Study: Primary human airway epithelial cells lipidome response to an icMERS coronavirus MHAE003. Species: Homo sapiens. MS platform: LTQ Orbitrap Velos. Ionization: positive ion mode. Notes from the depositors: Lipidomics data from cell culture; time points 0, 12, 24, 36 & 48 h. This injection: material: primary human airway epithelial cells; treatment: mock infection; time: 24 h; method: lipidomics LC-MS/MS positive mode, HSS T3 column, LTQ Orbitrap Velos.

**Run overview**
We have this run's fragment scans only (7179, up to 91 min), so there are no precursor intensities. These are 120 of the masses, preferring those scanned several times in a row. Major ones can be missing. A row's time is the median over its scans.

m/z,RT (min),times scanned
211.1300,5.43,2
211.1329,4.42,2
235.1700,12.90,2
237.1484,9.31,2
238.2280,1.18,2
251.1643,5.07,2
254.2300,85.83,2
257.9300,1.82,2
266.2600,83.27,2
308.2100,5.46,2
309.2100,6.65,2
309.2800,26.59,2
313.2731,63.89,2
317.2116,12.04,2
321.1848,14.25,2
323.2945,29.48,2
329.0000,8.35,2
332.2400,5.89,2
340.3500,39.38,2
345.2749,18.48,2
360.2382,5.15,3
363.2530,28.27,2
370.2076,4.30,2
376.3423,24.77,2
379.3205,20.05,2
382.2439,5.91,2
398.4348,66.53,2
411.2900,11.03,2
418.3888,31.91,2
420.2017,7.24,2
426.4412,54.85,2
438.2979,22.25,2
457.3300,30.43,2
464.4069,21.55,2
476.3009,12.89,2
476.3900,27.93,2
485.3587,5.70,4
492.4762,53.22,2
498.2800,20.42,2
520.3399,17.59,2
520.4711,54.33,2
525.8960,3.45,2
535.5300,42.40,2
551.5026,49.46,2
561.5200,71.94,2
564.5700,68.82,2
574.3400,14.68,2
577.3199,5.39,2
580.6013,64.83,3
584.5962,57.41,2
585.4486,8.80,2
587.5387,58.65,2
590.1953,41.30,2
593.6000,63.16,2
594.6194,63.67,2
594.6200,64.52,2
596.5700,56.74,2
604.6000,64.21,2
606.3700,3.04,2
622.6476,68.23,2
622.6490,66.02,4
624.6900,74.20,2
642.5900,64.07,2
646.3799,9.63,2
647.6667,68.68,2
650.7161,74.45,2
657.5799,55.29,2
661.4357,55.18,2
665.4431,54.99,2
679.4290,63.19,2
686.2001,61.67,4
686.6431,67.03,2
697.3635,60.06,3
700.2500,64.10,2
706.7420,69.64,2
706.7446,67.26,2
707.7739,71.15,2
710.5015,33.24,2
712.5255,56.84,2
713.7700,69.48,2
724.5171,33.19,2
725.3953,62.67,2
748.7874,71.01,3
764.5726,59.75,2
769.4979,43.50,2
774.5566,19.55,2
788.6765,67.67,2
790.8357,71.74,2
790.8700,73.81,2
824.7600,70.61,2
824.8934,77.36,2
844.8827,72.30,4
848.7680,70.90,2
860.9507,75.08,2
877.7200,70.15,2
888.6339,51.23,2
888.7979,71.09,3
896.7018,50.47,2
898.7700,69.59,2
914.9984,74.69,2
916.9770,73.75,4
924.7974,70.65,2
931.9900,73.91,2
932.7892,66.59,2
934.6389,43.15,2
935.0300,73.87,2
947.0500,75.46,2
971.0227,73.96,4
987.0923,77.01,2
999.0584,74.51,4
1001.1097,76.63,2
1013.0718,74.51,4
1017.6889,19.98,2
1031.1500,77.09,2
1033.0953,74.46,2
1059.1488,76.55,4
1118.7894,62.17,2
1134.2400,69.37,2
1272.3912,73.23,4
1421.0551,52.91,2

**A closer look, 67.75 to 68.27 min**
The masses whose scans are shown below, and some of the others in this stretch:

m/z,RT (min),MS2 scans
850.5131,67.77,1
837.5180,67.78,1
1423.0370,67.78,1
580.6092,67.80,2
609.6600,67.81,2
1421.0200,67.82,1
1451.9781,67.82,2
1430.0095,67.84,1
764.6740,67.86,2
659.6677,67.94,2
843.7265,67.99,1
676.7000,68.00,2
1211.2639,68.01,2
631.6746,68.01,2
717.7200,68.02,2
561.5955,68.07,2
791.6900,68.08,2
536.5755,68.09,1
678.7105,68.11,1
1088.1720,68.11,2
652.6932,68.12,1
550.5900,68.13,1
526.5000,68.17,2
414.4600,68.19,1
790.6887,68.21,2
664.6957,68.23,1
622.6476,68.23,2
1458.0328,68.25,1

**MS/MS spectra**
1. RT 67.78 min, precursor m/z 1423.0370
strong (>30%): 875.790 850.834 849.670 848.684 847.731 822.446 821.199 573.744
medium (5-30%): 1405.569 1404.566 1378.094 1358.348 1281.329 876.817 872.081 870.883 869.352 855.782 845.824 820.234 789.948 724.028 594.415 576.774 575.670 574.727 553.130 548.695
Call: Tentative composition C77H150NO17P2+. Much of the strong signal is not assigned to this ion.

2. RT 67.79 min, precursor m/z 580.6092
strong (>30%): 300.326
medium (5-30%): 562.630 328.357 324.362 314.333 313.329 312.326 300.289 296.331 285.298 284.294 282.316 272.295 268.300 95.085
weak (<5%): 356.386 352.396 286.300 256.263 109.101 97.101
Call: Reads as inorganic or metal-containing ion. This scan alone may not settle the call.

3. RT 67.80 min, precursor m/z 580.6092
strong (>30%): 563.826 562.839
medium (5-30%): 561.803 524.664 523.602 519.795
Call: Reads as inorganic or metal-containing ion. This scan alone may not settle the call.

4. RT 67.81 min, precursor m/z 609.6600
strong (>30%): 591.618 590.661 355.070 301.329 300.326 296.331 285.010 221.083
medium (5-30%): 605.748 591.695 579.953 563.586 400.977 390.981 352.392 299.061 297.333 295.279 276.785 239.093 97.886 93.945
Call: Reads as inorganic or metal-containing ion. This scan alone may not settle the call.

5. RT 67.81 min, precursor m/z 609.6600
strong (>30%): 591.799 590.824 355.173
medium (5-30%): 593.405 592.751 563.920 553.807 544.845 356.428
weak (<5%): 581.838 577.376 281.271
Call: Reads as inorganic or metal-containing ion. This scan alone may not settle the call.

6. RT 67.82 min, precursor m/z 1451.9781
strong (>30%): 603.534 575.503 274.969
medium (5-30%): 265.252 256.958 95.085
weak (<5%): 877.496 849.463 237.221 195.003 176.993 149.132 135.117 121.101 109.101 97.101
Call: C79H146NaO17P2+; most likely C79H146O17P2 as [M+Na]+. No structure assigned.
Peak formulas, by exact mass: 95.085: C7H11+ | 135.117: C10H15+ | 256.958: C3H8NaO8P2+ | 265.252: C18H33O+ | 274.969: C3H10NaO9P2+

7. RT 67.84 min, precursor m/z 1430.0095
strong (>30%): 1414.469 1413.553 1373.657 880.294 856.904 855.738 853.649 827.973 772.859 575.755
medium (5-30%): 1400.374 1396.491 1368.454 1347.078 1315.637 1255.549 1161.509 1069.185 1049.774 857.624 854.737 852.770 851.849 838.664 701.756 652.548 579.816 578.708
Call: Tentative composition C79H147O17P2+. Another ion of the same compound would help confirm this. Much of the strong signal is not assigned to this ion.

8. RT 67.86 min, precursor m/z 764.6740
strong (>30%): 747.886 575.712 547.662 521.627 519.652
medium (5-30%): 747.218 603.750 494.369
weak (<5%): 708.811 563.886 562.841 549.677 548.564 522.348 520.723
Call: Tentative composition C47H90NO6+.

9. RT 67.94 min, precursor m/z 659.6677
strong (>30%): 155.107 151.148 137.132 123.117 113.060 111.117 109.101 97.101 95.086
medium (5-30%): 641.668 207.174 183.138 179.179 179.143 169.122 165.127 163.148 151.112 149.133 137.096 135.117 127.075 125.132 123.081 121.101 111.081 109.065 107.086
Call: Ranked ion formulas (unconfirmed): C45H87O2+ 0.77. If C45H87O2+: assigned ions: 207.174 C14H23O+, 183.138 C11H19O2+, 179.179 C13H23+, 179.143 C12H19O+, 169.122 C10H17O2+, 165.127 C11H17O+, 163.148 C12H19+, 155.107 C9H15O2+, 151.148 C11H19+, 151.112 C10H15O+, 149.133 C11H17+, 137.132 C10H17+, 137.096 C9H13O+, 135.117 C10H15+, 127.075 C7H11O2+, 125.132 C9H17+, 123.117 C9H15+, 123.081 C8H11O+, 121.101 C9H13+, 113.060 C6H9O2+, 111.117 C8H15+, 111.081 C7H11O+, 109.101 C8H13+, 109.065 C7H9O+, 107.086 C8H11+, 97.101 C7H13+, 95.086 C7H11+.

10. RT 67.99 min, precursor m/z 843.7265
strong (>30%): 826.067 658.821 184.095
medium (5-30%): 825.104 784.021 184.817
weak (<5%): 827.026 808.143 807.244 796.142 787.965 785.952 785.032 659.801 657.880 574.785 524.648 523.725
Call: Tentative composition C49H100N2O6P+. This scan alone may not settle the call.

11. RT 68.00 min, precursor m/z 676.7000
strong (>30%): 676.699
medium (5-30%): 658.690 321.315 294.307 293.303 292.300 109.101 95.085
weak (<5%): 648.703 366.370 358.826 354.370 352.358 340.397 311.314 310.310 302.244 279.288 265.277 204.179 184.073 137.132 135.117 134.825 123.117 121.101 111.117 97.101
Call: Losses from the precursor: H2O to 658.690. Low-mass fragments fit 137.132 C10H17+, 135.117 C10H15+, 123.117 C9H15+, 121.101 C9H13+, 111.117 C8H15+, 109.101 C8H13+, 97.101 C7H13+, 95.085 C7H11+.

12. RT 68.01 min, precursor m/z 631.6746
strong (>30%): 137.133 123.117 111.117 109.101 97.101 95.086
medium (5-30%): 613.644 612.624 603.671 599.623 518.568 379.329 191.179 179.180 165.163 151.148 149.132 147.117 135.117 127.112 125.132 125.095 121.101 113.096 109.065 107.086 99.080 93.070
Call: Low-mass fragments fit 151.148 C11H19+, 149.132 C11H17+, 147.117 C11H15+, 137.133 C10H17+, 135.117 C10H15+, 125.132 C9H17+, 123.117 C9H15+, 121.101 C9H13+, 111.117 C8H15+, 109.101 C8H13+, 109.065 C7H9O+, 107.086 C8H11+, 97.101 C7H13+, 95.086 C7H11+, 93.070 C7H9+. Ranked ion formulas (unconfirmed): C44H87O+ 0.33.

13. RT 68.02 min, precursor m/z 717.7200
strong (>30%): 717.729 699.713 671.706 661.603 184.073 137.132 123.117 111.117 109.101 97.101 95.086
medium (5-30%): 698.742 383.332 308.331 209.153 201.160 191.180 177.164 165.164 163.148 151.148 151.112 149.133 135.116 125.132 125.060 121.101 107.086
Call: Losses from the precursor: H2O to 699.713. Low-mass fragments fit 165.164 C12H21+, 163.148 C12H19+, 151.148 C11H19+, 149.133 C11H17+, 137.132 C10H17+, 135.116 C10H15+, 125.132 C9H17+, 123.117 C9H15+, 121.101 C9H13+, 111.117 C8H15+, 109.101 C8H13+, 107.086 C8H11+, 97.101 C7H13+, 95.086 C7H11+.

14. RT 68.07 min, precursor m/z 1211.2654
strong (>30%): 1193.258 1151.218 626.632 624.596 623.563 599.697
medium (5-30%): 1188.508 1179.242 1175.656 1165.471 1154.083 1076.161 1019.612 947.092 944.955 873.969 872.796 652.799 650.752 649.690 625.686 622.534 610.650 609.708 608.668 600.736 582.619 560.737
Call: Losses from the precursor: H2O to 1193.258, CH4O to 1179.242.

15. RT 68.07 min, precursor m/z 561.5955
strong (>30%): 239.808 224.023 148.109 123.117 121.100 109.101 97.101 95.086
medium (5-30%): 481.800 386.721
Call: Tentative composition C39H77O+.
Peak formulas, by exact mass: 95.086: C7H11+ | 97.101: C7H13+ | 109.101: C8H13+ | 121.100: C9H13+ | 123.117: C9H15+
Chance of each structure for C39H76O [M+H]+: nonatriacont-30-en-2-one, CCCCCCCCC=CCCCCCCCCCCCCCCCCCCCCCCCCCCCC(C)=O (46%) | nonatriaconta-9,30-dien-20-ol, CCCCCCCCC=CCCCCCCCCCC(O)CCCCCCCCCC=CCCCCCCCC (7%) | something else (47%)

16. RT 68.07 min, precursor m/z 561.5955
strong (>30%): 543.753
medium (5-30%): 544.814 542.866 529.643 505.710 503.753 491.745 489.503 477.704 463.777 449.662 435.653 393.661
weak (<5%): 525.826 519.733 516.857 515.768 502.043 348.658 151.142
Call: Tentative composition C39H77O+. This scan alone may not settle the call.

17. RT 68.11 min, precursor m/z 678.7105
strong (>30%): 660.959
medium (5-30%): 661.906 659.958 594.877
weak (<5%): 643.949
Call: Reads as inorganic or metal-containing ion. This scan alone may not settle the call.

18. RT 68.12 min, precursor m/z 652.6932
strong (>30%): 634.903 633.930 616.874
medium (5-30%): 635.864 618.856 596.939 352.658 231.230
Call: Reads as inorganic or metal-containing ion. This scan alone may not settle the call.

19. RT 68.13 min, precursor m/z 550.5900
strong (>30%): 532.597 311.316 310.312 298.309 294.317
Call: Tentative composition C37H76NO+.
Peak formulas, by exact mass: 294.317: C20H40N+ | 298.309: C19H40NO+ | 310.312: C20H40NO+
Chance of each structure for C37H75NO [M+H]+: N-octadecylnonadecanamide, CCCCCCCCCCCCCCCCCCNC(=O)CCCCCCCCCCCCCCCCCC (7%) | N-methyl-N-tetratriacontylacetamide, CCCCCCCCCCCCCCCCCCCCCCCCCCCCCCCCCCN(C)C(C)=O (3%) | something else (90%)

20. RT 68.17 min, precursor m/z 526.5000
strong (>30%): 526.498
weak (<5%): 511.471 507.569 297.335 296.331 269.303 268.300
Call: Reads as inorganic or metal-containing ion. This scan alone may not settle the call.

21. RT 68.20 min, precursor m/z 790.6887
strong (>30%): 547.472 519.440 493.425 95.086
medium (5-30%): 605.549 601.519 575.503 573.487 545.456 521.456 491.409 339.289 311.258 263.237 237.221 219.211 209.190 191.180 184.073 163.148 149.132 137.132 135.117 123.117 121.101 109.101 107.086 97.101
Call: Lipid: TG 46:3 (C49H88O6, [M+NH4]+).
Peak formulas, by exact mass: 95.086: C7H11+ | 97.101: C7H13+ | 107.086: C8H11+ | 109.101: C8H13+ | 121.101: C9H13+ | 123.117: C9H15+ | 135.117: C10H15+ | 137.132: C10H17+ | 149.132: C11H17+ | 163.148: C12H19+ | 191.180: C14H23+ | 209.190: C14H25O+ | 219.211: C16H27+ | 237.221: C16H29O+ | 263.237: C18H31O+ | 311.258: C19H35O3+ | 339.289: C21H39O3+ | 491.409: C31H55O4+ | 493.425: C31H57O4+ | 519.440: C33H59O4+ | 521.456: C33H61O4+ | 545.456: C35H61O4+ | 547.472: C35H63O4+ | 573.487: C37H65O4+ | 575.503: C37H67O4+ | 601.519: C39H69O4+ | 605.549: C39H73O4+

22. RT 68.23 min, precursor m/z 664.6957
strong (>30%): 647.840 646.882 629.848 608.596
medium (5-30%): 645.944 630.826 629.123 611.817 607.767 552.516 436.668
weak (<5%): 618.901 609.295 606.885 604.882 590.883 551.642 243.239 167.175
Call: Tentative composition C44H90NO2+. This scan alone may not settle the call. Much of the strong signal is not assigned to this ion.

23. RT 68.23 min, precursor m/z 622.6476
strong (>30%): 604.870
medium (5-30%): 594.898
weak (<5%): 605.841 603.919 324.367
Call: Tentative composition C41H84NO2+. Much of the strong signal is not assigned to this ion.

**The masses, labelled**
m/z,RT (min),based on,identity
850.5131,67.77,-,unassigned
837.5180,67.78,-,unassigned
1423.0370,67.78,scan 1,tentatively C77H150NO17P2+ (the spectrum may be mixed)
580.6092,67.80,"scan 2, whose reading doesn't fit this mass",unassigned
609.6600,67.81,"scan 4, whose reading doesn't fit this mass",unassigned
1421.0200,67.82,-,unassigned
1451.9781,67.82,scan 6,probably C79H146O17P2 [M+Na]+
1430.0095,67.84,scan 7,tentatively C79H147O17P2+ (the spectrum may be mixed)
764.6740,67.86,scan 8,tentatively C47H90NO6+
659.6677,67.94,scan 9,unassigned
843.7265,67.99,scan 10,tentatively C49H100N2O6P+
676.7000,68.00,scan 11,unassigned
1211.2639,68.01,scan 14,unassigned
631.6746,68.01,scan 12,unassigned
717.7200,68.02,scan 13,unassigned
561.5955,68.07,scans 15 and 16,tentatively C39H77O+
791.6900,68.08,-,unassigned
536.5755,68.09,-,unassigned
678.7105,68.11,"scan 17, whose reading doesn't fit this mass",unassigned
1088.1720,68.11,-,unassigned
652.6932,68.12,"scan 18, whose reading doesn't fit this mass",unassigned
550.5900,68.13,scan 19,tentatively C37H76NO+
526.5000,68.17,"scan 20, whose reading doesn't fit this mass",unassigned
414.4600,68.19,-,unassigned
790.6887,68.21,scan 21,"TG 46:3, C49H88O6 [M+NH4]+"
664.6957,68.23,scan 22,tentatively C44H90NO2+ (the spectrum may be mixed)
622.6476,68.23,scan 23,tentatively C41H84NO2+ (the spectrum may be mixed)
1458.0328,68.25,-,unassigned